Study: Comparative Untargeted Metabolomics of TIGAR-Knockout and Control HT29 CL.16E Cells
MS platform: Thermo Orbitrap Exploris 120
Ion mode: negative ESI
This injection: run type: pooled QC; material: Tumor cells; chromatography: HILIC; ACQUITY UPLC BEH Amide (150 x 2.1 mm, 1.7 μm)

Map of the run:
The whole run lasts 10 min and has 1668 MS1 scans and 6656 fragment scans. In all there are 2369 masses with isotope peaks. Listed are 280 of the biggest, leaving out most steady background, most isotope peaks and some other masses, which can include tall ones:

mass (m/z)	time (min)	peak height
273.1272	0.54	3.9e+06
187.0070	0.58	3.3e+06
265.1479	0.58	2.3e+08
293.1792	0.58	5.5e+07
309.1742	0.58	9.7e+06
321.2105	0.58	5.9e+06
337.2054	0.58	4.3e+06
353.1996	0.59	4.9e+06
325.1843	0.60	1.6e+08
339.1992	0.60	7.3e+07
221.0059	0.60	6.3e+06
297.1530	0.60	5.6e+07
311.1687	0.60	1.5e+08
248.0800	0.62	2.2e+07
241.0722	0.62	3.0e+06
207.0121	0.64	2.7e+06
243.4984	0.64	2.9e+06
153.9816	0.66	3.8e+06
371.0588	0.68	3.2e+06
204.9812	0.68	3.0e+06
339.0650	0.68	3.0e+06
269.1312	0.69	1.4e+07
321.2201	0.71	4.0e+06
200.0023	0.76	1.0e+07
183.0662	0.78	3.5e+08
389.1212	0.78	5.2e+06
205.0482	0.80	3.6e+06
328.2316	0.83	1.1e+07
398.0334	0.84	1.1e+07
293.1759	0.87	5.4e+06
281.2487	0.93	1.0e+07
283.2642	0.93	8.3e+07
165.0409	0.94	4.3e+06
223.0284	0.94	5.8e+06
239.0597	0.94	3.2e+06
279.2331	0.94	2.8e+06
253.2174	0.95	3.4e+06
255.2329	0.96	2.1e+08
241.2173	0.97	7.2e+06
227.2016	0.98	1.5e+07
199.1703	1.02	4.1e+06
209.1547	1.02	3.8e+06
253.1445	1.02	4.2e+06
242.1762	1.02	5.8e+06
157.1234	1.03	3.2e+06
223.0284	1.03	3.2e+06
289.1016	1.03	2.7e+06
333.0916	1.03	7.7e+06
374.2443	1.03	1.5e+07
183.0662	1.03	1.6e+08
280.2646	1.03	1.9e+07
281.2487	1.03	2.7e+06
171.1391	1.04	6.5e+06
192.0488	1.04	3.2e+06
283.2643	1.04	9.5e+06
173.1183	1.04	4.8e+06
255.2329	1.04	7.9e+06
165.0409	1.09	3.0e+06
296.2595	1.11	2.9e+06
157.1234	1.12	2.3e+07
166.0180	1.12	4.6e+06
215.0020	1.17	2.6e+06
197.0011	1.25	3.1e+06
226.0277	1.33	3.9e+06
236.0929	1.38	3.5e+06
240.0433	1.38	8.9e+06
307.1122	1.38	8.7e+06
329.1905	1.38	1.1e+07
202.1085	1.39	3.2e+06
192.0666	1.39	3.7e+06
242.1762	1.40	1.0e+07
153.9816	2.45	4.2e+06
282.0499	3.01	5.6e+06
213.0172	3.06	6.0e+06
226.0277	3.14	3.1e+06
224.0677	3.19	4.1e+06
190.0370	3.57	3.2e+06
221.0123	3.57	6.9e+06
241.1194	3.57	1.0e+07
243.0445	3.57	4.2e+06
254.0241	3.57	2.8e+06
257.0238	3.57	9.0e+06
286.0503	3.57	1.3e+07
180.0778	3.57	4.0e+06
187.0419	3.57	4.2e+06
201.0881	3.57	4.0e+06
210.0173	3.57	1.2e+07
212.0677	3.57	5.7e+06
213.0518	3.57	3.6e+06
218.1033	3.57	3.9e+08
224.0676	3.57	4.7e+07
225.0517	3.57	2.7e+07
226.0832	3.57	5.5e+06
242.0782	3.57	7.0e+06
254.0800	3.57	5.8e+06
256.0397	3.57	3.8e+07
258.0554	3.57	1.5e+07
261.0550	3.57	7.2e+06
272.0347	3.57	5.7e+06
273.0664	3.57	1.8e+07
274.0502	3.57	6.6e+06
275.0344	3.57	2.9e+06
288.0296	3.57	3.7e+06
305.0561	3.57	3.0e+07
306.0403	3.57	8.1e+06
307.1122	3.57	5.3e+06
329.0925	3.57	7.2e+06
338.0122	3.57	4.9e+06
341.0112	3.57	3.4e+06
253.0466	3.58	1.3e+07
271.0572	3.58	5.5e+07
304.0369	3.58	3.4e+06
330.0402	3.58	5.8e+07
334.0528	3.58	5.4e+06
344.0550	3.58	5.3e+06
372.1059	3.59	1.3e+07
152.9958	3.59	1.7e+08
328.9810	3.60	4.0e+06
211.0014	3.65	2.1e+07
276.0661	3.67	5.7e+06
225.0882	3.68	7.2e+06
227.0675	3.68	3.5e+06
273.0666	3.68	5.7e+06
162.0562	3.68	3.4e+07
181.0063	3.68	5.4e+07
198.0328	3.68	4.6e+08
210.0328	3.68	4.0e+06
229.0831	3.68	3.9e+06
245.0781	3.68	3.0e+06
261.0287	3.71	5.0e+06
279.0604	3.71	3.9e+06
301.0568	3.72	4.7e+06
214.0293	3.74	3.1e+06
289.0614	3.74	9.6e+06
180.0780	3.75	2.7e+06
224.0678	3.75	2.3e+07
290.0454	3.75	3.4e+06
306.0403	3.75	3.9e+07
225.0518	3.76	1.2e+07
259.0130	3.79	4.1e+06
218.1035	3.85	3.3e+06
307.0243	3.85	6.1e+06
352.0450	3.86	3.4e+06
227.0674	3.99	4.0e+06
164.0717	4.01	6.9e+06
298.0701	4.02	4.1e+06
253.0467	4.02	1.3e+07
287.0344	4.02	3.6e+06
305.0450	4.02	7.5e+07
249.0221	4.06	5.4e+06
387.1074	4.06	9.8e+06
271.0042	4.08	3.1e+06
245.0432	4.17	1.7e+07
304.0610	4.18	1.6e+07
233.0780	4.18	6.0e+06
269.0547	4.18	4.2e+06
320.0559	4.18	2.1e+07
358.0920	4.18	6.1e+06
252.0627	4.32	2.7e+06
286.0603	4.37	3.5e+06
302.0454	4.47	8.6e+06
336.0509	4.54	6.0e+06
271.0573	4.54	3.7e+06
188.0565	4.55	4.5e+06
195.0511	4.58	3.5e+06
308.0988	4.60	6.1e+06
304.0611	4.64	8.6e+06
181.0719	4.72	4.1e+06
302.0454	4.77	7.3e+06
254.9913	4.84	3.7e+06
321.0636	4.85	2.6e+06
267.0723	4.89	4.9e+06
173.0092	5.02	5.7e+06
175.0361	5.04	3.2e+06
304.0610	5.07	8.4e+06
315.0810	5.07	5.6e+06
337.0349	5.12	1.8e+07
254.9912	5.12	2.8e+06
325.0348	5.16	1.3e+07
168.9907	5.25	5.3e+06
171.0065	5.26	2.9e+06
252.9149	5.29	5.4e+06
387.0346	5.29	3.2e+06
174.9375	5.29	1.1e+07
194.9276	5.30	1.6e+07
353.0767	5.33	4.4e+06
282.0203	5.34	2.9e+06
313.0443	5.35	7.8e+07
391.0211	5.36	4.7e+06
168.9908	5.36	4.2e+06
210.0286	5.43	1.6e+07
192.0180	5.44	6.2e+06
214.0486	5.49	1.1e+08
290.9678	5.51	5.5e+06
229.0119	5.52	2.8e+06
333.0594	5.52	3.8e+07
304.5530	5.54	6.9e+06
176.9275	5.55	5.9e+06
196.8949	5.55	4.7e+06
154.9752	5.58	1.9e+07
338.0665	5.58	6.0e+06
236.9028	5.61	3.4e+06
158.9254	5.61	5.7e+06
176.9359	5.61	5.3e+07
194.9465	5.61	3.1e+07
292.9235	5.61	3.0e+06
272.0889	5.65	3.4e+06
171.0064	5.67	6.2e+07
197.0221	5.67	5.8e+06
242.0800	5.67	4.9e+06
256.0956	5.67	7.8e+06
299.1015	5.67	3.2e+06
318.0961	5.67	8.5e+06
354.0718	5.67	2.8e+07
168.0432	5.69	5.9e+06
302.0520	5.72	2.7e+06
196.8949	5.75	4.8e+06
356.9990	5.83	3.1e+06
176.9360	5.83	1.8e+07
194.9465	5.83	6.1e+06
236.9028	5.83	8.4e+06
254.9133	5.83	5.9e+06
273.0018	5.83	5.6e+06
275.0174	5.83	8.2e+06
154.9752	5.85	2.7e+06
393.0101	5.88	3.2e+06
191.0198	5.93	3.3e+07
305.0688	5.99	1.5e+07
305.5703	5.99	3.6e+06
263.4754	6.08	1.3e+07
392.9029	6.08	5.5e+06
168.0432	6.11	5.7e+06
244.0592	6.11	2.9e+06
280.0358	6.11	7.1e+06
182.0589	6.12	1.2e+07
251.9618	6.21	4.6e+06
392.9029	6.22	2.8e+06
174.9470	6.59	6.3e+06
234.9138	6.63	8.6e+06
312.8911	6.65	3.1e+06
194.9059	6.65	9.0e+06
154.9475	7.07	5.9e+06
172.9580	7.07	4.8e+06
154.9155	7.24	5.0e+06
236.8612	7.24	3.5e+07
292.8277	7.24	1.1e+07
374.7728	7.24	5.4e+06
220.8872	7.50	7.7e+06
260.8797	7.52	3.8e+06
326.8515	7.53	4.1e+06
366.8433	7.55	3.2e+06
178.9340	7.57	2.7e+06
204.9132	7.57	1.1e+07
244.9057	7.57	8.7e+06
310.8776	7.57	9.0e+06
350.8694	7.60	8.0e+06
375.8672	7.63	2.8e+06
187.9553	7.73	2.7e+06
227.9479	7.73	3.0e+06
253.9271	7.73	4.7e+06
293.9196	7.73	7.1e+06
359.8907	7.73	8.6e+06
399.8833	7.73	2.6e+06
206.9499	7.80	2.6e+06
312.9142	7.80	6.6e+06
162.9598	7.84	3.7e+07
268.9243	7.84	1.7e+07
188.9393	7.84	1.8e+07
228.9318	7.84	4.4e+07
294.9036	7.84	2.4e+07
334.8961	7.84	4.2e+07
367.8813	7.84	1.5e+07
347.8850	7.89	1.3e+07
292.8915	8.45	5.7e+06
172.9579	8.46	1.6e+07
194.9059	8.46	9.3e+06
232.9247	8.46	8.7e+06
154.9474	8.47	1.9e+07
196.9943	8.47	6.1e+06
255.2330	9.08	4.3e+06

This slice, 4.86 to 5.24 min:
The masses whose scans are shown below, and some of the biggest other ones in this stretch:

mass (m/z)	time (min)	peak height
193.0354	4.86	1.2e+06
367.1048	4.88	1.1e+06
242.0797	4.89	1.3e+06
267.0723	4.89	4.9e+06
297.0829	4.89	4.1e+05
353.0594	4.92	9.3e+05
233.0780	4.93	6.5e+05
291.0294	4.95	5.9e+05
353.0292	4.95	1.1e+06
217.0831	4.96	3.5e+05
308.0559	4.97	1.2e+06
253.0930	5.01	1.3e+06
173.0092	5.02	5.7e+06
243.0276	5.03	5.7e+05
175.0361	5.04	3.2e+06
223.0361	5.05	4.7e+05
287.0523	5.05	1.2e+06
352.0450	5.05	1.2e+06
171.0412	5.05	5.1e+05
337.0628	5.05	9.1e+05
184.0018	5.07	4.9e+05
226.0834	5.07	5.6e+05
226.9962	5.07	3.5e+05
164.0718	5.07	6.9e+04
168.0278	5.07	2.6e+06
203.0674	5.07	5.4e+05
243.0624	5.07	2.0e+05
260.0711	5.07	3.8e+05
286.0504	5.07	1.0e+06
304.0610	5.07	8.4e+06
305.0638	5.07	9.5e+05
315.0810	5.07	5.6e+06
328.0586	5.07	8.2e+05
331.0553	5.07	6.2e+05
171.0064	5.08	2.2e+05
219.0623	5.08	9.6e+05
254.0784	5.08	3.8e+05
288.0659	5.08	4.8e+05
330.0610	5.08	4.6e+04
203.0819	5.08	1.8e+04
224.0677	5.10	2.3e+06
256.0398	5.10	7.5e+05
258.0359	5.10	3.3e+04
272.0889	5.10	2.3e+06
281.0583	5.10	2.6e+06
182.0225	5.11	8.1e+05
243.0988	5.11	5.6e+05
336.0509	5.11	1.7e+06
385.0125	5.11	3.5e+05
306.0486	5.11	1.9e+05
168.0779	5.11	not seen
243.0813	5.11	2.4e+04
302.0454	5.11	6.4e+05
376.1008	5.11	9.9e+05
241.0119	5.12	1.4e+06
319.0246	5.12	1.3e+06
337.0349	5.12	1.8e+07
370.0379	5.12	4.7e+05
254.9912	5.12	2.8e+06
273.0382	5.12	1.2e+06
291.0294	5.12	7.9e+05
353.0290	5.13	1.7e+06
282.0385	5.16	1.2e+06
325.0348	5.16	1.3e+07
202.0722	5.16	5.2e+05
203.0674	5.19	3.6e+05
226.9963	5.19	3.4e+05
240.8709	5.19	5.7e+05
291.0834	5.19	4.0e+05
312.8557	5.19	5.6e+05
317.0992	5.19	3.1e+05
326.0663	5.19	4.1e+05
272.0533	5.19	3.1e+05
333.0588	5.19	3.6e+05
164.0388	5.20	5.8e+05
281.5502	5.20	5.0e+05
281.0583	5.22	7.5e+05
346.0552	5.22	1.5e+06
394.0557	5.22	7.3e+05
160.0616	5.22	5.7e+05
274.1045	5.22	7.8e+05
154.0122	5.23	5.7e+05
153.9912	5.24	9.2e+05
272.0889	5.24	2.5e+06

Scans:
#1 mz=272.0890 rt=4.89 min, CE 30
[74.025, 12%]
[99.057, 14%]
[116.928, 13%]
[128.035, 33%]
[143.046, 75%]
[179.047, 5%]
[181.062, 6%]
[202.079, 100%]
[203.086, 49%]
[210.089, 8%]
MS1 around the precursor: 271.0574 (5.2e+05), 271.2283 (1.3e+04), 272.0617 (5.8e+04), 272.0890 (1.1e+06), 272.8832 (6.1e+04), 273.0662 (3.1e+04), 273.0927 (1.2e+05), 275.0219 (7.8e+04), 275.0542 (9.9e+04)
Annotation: The ion is C10H14N3O6-. Much of the strong signal is not assigned to this ion.

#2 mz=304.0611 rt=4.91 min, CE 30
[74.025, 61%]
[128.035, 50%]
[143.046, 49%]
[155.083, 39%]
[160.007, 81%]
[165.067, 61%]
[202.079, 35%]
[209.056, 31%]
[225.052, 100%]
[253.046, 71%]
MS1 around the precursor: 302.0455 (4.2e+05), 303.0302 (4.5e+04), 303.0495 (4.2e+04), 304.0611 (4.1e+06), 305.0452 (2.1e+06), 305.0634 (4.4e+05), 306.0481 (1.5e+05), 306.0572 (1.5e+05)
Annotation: Tentative composition C10H14N3O6S-. This scan alone may not settle the call.
Peak formulas, by exact mass: 253.046 C10H9N2O6-; 225.052 C9H9N2O5- (loss of CH5NOS); 209.056 C9H9N2O4- (loss of CH5NO2S); 165.067 C8H9N2O2- (loss of C2H5NO4S); 160.007 C5H6NO3S- (loss of C5H8N2O3); 155.083 C7H11N2O2- (loss of C3H3NO4S); 143.046 C5H7N2O3- (loss of C5H7NO3S); 128.035 C5H6NO3- (loss of C5H8N2O3S); 74.025 C2H4NO2-

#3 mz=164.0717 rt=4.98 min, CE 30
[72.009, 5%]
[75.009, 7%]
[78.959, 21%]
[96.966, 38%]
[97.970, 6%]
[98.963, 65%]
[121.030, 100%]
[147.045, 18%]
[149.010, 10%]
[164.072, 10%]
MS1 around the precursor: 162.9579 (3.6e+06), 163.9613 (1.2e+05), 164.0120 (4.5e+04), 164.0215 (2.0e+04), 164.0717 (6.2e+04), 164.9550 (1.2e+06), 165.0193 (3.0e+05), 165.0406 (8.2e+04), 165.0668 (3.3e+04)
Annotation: Tentatively Phenylalanine, NC(Cc1ccccc1)C(=O)O or a related isomer (C9H11NO2, [M-H]-). The spectrum may be mixed.

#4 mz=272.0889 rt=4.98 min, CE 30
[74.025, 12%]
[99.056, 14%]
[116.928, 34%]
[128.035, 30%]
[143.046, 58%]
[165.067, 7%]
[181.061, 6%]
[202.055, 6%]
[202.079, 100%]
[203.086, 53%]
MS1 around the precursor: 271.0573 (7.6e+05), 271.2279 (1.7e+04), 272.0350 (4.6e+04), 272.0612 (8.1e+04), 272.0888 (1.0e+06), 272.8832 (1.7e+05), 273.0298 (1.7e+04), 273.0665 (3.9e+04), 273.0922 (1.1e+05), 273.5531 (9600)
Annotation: The ion is C10H14N3O6-. Much of the strong signal is not assigned to this ion.

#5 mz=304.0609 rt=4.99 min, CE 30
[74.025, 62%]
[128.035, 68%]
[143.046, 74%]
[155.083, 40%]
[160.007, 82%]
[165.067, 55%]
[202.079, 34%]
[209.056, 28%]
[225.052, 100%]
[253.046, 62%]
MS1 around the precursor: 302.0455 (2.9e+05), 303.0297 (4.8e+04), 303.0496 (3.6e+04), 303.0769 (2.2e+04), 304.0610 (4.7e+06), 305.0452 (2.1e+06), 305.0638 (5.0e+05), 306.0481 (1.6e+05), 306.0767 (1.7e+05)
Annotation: Likely formula C10H15N3O6S ([M-H]-, ion C10H14N3O6S-).
Peak formulas, by exact mass: 253.046 C10H9N2O6-; 225.052 C9H9N2O5- (loss of CH5NOS); 209.056 C9H9N2O4- (loss of CH5NO2S); 165.067 C8H9N2O2- (loss of C2H5NO4S); 160.007 C5H6NO3S- (loss of C5H8N2O3); 155.083 C7H11N2O2- (loss of C3H3NO4S); 143.046 C5H7N2O3- (loss of C5H7NO3S); 128.035 C5H6NO3- (loss of C5H8N2O3S); 74.025 C2H4NO2-

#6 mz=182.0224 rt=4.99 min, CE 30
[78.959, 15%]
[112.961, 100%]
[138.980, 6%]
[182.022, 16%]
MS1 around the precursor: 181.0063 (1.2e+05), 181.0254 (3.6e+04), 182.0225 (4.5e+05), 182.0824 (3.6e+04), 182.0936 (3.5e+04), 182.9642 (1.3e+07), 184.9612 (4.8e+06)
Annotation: Likely formula C4H10NO5P ([M-H]-, ion C4H9NO5P-). Much of the strong signal is not assigned to this ion.

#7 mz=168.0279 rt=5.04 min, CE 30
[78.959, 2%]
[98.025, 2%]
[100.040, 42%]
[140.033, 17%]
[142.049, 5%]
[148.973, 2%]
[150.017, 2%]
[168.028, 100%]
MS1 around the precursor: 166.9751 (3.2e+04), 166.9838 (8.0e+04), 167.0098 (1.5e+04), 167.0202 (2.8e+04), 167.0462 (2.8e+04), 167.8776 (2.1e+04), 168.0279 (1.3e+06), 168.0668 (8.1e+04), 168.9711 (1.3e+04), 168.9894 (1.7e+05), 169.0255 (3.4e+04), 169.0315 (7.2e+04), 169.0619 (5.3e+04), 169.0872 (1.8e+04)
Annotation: Likely salt cluster ion: C5H7NO4Na-.

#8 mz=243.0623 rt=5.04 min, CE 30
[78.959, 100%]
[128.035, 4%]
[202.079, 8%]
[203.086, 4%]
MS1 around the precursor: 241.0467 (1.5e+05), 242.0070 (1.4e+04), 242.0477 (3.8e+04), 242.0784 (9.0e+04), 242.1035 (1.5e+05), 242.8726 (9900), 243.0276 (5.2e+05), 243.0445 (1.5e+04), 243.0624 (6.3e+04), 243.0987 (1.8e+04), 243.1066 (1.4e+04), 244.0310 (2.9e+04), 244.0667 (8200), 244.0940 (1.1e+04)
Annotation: The ion is C9H11N2O6-. This scan alone may not settle the call. Much of the strong signal is not assigned to this ion. The spectrum may be mixed.

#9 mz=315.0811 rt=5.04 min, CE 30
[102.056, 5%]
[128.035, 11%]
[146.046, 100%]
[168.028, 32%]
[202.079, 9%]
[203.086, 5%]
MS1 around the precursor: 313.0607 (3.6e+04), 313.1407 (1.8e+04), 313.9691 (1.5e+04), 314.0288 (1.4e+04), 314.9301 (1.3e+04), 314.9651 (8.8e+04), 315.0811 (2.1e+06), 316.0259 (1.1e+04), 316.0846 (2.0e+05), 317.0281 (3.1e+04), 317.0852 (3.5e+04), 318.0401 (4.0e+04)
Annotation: Fragments with one fitting formula: 146.046 C5H8NO4-, 128.035 C5H6NO3-, 102.056 C4H8NO2-.

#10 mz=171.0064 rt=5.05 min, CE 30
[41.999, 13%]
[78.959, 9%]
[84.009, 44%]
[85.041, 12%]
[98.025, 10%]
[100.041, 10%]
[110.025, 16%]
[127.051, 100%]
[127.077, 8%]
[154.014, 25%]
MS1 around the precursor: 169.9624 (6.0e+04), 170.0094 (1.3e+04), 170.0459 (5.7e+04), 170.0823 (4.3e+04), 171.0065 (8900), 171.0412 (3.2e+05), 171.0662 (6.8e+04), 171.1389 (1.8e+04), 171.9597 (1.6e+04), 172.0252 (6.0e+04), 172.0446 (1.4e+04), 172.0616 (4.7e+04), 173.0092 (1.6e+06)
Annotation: Likely formula C3H9O6P ([M-H]-, ion C3H8O6P-). Much of the strong signal is not assigned to this ion. The spectrum may be mixed.

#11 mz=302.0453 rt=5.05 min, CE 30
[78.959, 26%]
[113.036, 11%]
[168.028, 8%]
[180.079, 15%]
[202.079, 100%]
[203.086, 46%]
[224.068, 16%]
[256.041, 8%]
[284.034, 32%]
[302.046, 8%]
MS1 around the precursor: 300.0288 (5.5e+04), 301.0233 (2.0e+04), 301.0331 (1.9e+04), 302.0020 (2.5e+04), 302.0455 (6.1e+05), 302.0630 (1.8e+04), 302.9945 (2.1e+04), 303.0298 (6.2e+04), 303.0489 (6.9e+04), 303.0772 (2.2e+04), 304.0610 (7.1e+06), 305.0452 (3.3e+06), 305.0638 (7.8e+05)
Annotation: Precursor loses H2O to 284.034. Fragments with one fitting formula: 113.036 C4H5N2O2-.

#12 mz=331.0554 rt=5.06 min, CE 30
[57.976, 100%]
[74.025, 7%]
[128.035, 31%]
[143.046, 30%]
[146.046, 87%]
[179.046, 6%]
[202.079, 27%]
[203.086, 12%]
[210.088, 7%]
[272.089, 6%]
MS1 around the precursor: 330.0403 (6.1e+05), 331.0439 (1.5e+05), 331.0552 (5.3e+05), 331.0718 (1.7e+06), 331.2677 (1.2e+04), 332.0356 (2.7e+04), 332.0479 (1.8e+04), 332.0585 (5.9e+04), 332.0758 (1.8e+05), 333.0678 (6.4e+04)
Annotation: Fragments with one fitting formula: 146.046 C5H8NO4-, 143.046 C5H7N2O3-, 128.035 C5H6NO3-, 74.025 C2H4NO2-. The spectrum may be mixed.

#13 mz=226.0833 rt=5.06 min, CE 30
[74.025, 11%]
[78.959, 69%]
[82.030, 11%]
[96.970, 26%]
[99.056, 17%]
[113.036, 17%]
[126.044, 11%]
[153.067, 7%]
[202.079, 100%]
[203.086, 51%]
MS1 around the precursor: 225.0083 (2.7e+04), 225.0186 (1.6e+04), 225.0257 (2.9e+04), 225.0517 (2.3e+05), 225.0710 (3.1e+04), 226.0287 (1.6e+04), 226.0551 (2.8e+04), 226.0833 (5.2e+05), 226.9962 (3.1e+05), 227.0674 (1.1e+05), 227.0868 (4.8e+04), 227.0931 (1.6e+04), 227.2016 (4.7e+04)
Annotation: Tentative composition C9H12N3O4-. Much of the strong signal is not assigned to this ion.

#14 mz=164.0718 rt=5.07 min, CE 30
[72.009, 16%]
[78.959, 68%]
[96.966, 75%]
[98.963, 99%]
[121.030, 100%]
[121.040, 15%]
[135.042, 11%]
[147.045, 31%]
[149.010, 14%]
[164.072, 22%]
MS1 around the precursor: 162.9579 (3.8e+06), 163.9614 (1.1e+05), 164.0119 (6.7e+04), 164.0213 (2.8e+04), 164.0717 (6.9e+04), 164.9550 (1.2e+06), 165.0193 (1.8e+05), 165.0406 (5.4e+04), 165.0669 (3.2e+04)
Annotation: Tentatively Phenylalanine, NC(Cc1ccccc1)C(=O)O or a related isomer (C9H11NO2, [M-H]-). The spectrum may be mixed.

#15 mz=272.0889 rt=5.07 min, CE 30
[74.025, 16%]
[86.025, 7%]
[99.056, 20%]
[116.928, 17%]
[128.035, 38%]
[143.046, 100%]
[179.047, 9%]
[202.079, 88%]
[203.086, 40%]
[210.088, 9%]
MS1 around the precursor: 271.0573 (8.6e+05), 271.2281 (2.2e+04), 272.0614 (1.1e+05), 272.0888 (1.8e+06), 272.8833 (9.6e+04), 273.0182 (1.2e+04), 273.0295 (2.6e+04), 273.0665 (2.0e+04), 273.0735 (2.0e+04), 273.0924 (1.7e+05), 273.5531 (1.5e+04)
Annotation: The ion is C10H14N3O6-.
Peak formulas, by exact mass: 210.088 C9H12N3O3- (loss of CH2O3); 143.046 C5H7N2O3- (loss of C5H7NO3); 128.035 C5H6NO3- (loss of C5H8N2O3); 99.056 C4H7N2O- (loss of C6H7NO5); 86.025 C3H4NO2- (loss of C7H10N2O4); 74.025 C2H4NO2- (loss of C8H10N2O4)

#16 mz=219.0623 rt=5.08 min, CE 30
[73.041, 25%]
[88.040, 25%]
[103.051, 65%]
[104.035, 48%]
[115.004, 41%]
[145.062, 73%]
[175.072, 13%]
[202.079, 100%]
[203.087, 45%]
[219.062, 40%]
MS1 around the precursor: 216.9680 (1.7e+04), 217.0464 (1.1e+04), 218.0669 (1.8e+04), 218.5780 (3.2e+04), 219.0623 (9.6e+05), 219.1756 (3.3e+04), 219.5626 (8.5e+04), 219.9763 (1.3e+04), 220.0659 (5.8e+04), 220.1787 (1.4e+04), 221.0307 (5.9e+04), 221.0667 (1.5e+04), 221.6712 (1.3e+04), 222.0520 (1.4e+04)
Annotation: The ion is C7H11N2O6-. Likely class: Carboxylic acids and derivatives.
Peak formulas, by exact mass: 219.062 precursor; 175.072 C6H11N2O4- (loss of CO2); 145.062 C5H9N2O3- (loss of C2H2O3); 115.004 C4H3O4- (loss of C3H8N2O2); 104.035 C3H6NO3- (loss of C4H5NO3); 103.051 C3H7N2O2- (loss of C4H4O4); 88.040 C3H6NO2- (loss of C4H5NO4); 73.041 C2H5N2O- (loss of C5H6O5)

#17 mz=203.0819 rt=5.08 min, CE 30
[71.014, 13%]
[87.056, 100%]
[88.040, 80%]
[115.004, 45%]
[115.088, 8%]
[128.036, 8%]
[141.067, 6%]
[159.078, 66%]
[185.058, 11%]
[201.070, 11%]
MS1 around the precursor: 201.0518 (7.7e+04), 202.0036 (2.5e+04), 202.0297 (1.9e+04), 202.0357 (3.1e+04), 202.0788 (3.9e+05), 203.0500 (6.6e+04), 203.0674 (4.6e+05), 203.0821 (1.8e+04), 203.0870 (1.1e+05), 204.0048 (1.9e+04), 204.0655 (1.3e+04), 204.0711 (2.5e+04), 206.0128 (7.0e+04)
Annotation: Fragments with one fitting formula: 128.036 C5H6NO3-, 88.040 C3H6NO2-, 87.056 C3H7N2O-, 71.014 C3H3O2-. The spectrum may be mixed.

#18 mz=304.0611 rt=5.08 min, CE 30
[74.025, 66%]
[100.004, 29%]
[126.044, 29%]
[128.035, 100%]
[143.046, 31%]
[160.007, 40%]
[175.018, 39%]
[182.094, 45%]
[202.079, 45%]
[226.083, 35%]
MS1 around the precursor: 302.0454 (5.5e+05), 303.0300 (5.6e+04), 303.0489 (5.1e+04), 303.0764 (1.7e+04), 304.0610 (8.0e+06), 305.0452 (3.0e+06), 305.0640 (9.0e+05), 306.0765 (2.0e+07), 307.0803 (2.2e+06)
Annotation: Likely formula C10H15N3O6S ([M-H]-, ion C10H14N3O6S-). Likely class: Carboxylic acids and derivatives.
Peak formulas, by exact mass: 226.083 C9H12N3O4- (loss of CH2O2S); 182.094 C8H12N3O2- (loss of C2H2O4S); 175.018 C5H7N2O3S- (loss of C5H7NO3); 160.007 C5H6NO3S- (loss of C5H8N2O3); 143.046 C5H7N2O3- (loss of C5H7NO3S); 128.035 C5H6NO3- (loss of C5H8N2O3S); 126.044 C5H6N2O2-•; 100.004 C3H2NO3-; 74.025 C2H4NO2-

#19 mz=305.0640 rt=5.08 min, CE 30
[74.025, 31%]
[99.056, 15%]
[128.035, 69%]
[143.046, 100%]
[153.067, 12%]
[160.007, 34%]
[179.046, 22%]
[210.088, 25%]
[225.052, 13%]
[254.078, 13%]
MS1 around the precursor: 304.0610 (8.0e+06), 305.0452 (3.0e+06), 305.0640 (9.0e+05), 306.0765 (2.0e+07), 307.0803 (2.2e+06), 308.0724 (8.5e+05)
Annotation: Fragments with one fitting formula: 153.067 C7H9N2O2-, 143.046 C5H7N2O3-, 128.035 C5H6NO3-, 99.056 C4H7N2O-, 74.025 C2H4NO2-. Often a marker: 74.025 (glycinate); isomers are possible. The spectrum may be mixed.

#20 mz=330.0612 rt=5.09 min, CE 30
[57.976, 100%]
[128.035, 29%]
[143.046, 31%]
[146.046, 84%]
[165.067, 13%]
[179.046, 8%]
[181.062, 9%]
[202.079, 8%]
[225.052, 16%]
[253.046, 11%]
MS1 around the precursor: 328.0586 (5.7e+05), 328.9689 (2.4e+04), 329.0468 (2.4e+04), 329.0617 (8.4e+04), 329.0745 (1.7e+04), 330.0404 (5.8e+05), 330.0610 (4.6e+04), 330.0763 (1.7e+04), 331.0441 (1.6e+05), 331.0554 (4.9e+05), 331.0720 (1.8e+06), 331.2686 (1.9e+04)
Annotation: Fragments with one fitting formula: 146.046 C5H8NO4-, 143.046 C5H7N2O3-, 128.035 C5H6NO3-. Ranked ion formulas (unconfirmed): C8H16N3O9S- 0.49. The spectrum may be mixed.

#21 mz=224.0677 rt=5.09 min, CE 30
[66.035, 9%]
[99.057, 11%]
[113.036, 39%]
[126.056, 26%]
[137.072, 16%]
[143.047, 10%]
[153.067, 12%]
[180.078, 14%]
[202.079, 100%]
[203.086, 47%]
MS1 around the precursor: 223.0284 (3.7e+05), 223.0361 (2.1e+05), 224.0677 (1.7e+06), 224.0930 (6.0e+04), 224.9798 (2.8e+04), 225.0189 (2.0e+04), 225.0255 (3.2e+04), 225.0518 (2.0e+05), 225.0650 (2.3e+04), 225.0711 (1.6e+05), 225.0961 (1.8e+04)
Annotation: Tentative composition C9H10N3O4-.

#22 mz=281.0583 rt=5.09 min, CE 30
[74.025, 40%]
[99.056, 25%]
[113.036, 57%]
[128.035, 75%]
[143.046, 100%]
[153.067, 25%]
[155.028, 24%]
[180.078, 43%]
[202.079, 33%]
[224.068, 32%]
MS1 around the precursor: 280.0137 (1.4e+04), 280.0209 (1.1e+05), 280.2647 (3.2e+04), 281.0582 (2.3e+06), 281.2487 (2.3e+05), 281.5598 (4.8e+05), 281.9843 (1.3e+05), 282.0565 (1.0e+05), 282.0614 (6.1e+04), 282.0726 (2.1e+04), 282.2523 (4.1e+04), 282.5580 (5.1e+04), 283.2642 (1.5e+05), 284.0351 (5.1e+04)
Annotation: Likely multiply charged ion. This ion alone may not settle the call.

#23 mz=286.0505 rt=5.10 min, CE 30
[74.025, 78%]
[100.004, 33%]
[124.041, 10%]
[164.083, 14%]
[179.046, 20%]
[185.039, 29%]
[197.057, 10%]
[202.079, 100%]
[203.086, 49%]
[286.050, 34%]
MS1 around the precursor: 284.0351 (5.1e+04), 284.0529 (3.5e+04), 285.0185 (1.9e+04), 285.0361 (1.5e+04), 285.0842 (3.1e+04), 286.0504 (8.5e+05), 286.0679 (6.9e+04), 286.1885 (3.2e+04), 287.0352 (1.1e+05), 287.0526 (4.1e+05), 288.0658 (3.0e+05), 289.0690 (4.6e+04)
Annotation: Fragments with one fitting formula: 100.004 C3H2NO3-, 74.025 C2H4NO2-. Often a marker: 74.025 (glycinate); isomers are possible.

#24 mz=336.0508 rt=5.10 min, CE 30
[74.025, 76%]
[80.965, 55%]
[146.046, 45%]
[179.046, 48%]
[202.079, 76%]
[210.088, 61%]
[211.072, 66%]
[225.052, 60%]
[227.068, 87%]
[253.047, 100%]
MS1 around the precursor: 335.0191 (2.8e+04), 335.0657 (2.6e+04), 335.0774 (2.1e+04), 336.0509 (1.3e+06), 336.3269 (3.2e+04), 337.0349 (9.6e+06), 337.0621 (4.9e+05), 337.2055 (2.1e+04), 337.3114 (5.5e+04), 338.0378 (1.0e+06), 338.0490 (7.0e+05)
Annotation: Ranked ion formulas (unconfirmed): C10H14N3O8S- 0.76. The first would be C10H15N3O8S as [M-H]-. Assuming C10H14N3O8S-: fragment formulas: 253.047 C10H9N2O6-, 227.068 C9H11N2O5-, 225.052 C9H9N2O5-, 211.072 C9H11N2O4-, 210.088 C9H12N3O3-, 179.046 C8H7N2O3-, 146.046 C5H8NO4-, 80.965 HO3S-, 74.025 C2H4NO2-.

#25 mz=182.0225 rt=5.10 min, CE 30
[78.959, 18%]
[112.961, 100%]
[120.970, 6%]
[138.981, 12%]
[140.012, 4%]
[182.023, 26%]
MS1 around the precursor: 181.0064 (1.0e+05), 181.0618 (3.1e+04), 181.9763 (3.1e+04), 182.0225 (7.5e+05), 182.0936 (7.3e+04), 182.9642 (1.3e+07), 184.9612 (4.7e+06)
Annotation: Likely formula C4H10NO5P ([M-H]-, ion C4H9NO5P-). Much of the strong signal is not assigned to this ion.

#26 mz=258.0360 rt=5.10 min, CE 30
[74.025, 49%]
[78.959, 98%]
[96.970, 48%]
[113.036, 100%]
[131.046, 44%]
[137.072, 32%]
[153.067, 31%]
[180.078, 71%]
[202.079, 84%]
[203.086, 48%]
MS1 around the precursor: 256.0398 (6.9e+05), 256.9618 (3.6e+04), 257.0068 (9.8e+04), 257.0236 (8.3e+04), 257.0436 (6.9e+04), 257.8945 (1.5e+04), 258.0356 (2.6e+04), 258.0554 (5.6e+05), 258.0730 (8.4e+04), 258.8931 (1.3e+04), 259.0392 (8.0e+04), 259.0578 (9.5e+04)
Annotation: Fragments with one fitting formula: 113.036 C4H5N2O2-, 74.025 C2H4NO2-. Often a marker: 74.025 (glycinate); isomers are possible. The spectrum may be mixed.

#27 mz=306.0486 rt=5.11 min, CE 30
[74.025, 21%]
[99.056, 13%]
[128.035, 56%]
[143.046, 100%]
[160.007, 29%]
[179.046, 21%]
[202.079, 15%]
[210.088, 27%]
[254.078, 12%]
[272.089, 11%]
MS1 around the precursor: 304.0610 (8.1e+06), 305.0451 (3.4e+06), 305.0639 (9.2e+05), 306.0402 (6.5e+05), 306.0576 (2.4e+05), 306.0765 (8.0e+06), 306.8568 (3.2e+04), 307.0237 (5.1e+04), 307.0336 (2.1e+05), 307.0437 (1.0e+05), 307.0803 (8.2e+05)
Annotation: Likely 2'-deoxycytidine 5'-monophosphate, Nc1ccn(C2CC(O)C(COP(=O)(O)O)O2)c(=O)n1 or a close isomer (C9H14N3O7P, [M-H]-). The spectrum may be mixed.
Structure candidates for C9H14N3O7P [M-H]-, most likely first: 2'-deoxycytidine 5'-monophosphate, Nc1ccn(C2CC(O)C(COP(=O)(O)O)O2)c(=O)n1, p=0.32; Nc1ccn(C2CC(O)(P(=O)(O)O)C(CO)O2)c(=O)n1, p=0.04; Nc1nc(=O)ccn1C1CC(O)C(COP(=O)(O)O)O1, p=0.03; 2'-Deoxycytidine-3'-monophosphate, Nc1ccn(C2CC(OP(=O)(O)O)C(CO)O2)c(=O)n1, p=0.03; Nc1ccn(C2CC(O)C(C(O)P(=O)(O)O)O2)c(=O)n1, p=0.03; something else, p=0.55
Peak formulas, by exact mass: 210.088 C9H12N3O3- (loss of HO4P); 179.046 C8H7N2O3- (loss of CH6NO4P); 143.046 C5H7N2O3- (loss of C4H6NO4P); 128.035 C5H6NO3- (loss of C4H7N2O4P); 99.056 C4H7N2O-; 74.025 C2H4NO2-

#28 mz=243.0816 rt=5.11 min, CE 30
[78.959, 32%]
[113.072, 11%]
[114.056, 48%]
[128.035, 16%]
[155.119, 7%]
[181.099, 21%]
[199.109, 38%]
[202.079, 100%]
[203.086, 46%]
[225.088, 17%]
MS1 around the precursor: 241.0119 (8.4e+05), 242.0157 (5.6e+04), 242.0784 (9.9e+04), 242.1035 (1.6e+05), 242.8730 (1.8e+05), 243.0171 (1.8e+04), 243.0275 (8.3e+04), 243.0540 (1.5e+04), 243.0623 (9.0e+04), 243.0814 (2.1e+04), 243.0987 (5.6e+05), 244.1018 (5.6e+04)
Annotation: Tentative composition C9H12N3O5-. The selected precursor is its M+1 isotope peak. The spectrum may be mixed.

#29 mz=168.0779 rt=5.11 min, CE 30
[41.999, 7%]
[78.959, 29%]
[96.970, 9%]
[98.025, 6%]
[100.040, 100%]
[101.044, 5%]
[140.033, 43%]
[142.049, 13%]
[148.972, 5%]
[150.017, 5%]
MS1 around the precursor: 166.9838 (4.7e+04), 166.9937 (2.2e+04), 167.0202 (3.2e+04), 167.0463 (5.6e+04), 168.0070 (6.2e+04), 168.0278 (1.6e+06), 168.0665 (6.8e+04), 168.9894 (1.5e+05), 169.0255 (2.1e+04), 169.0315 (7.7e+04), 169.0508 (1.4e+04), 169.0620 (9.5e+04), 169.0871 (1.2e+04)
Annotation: Likely formula C7H11N3O2 ([M-H]-, ion C7H10N3O2-).
Peak formulas, by exact mass: 100.040 C4H6NO2- (loss of C3H4N2); 98.025 C4H4NO2- (loss of C3H6N2); 41.999 CNO- (loss of C6H10N2O)

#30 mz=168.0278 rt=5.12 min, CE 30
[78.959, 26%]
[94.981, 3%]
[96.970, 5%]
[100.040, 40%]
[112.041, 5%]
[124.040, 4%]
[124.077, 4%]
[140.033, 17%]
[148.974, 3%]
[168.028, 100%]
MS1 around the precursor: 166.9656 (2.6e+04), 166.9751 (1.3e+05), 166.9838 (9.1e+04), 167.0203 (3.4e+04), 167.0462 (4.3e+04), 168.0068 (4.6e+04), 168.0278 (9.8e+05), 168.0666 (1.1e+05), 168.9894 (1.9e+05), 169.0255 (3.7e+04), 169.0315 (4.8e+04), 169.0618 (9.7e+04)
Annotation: Likely glutamic acid, NC(CCC(=O)O)C(=O)O (C5H9NO4, [M+Na-2H]-). This ion alone may not settle the call.
Peak formulas, by exact mass: 168.028 precursor; 140.033 C4H7NNaO3- (loss of CO); 100.040 C4H6NO2- (loss of CHNaO2)

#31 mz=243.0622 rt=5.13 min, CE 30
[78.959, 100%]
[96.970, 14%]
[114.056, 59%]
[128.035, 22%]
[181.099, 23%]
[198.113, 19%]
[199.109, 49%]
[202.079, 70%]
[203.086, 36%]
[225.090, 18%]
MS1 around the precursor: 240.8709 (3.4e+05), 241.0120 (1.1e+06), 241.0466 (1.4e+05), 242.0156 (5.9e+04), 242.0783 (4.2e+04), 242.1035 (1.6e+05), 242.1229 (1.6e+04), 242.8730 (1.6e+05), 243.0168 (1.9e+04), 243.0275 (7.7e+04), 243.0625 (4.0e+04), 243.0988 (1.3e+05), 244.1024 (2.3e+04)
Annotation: The ion is C9H11N2O6-. This scan alone may not settle the call. The spectrum may be mixed.

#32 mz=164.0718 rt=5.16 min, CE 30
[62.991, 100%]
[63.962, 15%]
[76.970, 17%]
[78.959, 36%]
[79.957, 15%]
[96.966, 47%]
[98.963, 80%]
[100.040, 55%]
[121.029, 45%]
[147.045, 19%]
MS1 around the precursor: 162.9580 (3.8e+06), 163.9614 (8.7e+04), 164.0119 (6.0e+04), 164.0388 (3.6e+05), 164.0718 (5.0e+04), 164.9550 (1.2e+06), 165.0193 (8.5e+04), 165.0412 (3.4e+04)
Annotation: Tentative composition C9H10NO2-. The call may need more than this one scan. The spectrum may be mixed.

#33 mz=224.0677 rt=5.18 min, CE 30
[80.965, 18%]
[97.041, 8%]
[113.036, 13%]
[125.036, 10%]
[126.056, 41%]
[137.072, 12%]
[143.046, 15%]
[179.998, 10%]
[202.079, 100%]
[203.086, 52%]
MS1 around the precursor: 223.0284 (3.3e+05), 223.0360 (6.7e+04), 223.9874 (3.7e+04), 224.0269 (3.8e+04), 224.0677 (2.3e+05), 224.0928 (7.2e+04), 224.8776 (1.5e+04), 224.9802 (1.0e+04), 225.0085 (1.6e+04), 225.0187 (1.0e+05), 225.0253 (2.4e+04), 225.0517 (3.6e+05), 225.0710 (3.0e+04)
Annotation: Tentative composition C9H10N3O4-.

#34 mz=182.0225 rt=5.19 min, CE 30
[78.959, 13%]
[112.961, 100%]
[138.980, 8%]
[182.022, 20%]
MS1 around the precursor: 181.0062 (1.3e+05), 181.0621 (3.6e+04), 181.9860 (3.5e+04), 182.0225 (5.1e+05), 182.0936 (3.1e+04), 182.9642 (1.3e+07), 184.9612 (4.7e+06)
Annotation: Likely formula C4H10NO5P ([M-H]-, ion C4H9NO5P-). Much of the strong signal is not assigned to this ion.

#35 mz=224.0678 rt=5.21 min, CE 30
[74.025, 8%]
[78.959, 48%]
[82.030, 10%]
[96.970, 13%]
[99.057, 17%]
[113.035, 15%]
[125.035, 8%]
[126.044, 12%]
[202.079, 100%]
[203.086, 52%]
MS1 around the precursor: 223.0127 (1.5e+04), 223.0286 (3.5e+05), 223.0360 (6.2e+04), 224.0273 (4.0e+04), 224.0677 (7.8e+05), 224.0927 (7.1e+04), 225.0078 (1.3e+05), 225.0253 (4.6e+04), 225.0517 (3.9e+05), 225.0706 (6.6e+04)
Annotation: Tentative composition C9H10N3O4-. Much of the strong signal is not assigned to this ion.

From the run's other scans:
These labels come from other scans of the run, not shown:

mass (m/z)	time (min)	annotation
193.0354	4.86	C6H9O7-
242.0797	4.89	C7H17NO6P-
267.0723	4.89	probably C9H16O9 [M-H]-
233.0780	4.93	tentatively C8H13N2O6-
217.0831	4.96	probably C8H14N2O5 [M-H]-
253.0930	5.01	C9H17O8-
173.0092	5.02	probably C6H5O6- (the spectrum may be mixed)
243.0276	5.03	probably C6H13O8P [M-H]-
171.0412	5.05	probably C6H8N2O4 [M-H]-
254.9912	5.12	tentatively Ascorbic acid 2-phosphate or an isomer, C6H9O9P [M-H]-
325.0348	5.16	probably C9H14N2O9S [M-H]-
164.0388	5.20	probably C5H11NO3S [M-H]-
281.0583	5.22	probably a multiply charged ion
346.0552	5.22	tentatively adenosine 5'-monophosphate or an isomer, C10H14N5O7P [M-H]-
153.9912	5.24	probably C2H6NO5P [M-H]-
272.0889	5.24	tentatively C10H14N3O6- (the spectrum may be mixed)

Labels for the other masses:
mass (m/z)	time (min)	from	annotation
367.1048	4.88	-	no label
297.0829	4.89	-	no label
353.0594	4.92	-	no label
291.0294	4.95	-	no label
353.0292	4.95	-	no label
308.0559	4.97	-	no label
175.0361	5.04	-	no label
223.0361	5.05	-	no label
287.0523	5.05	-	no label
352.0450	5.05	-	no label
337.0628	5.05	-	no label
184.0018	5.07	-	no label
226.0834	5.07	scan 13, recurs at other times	tentatively C9H12N3O4- (the spectrum may be mixed) (perhaps background, or a peak's tail)
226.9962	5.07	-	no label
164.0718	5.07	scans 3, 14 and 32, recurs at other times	tentatively Phenylalanine or an isomer, C9H11NO2 [M-H]- (the spectrum may be mixed) (perhaps background, or a peak's tail)
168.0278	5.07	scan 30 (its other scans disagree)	likely glutamic acid, C5H9NO4 [M+Na-2H]-
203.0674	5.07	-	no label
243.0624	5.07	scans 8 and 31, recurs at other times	probably C9H11N2O6- (the spectrum may be mixed) (perhaps background, or a peak's tail)
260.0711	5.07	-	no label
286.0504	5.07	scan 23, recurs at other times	no label (perhaps background, or a peak's tail)
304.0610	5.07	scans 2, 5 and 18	probably C10H15N3O6S [M-H]-
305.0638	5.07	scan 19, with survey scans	probably an isotope peak of 304.0610
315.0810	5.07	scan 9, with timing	probably [2M+Na-2H]- of the molecule that gives 168.0278 (likely glutamic acid)
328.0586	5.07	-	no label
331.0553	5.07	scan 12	no label
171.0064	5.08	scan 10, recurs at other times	probably C3H9O6P [M-H]- (the spectrum may be mixed) (perhaps background, or a peak's tail)
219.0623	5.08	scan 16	C7H11N2O6-
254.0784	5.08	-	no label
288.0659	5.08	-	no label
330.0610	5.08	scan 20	no label
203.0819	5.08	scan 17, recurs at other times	no label (perhaps background, or a peak's tail)
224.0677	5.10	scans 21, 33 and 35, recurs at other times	tentatively C9H10N3O4- (perhaps background, or a peak's tail)
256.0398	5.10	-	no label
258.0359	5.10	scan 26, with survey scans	probably an isotope peak of 256.0398
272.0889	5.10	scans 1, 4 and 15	probably C10H14N3O6- (the spectrum may be mixed)
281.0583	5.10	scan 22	probably a multiply charged ion
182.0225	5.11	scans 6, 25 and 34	probably C4H10NO5P [M-H]- (the spectrum may be mixed)
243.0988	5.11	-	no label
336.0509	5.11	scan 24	no label
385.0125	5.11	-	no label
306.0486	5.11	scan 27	likely 2'-deoxycytidine 5'-monophosphate or an isomer, C9H14N3O7P [M-H]- (the spectrum may be mixed)
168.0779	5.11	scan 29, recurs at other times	probably C7H11N3O2 [M-H]- (not in the survey scan, so doubtful) (perhaps background, or a peak's tail)
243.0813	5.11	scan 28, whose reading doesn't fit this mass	no label
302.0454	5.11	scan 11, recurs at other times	no label (perhaps background, or a peak's tail)
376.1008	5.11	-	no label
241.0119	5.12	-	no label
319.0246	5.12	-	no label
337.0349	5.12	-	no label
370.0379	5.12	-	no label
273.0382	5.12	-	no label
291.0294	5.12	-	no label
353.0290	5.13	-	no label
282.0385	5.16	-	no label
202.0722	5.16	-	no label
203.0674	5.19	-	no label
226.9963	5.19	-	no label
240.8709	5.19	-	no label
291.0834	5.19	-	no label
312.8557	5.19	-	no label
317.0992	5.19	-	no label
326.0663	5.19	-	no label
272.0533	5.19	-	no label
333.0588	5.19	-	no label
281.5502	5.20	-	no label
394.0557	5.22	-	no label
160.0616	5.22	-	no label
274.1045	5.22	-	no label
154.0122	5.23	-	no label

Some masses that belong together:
- At 5.07 min, 2 masses probably come from one molecule, likely glutamic acid (C5H9NO4): 168.0278 [M+Na-2H]- and 315.0810 [2M+Na-2H]-.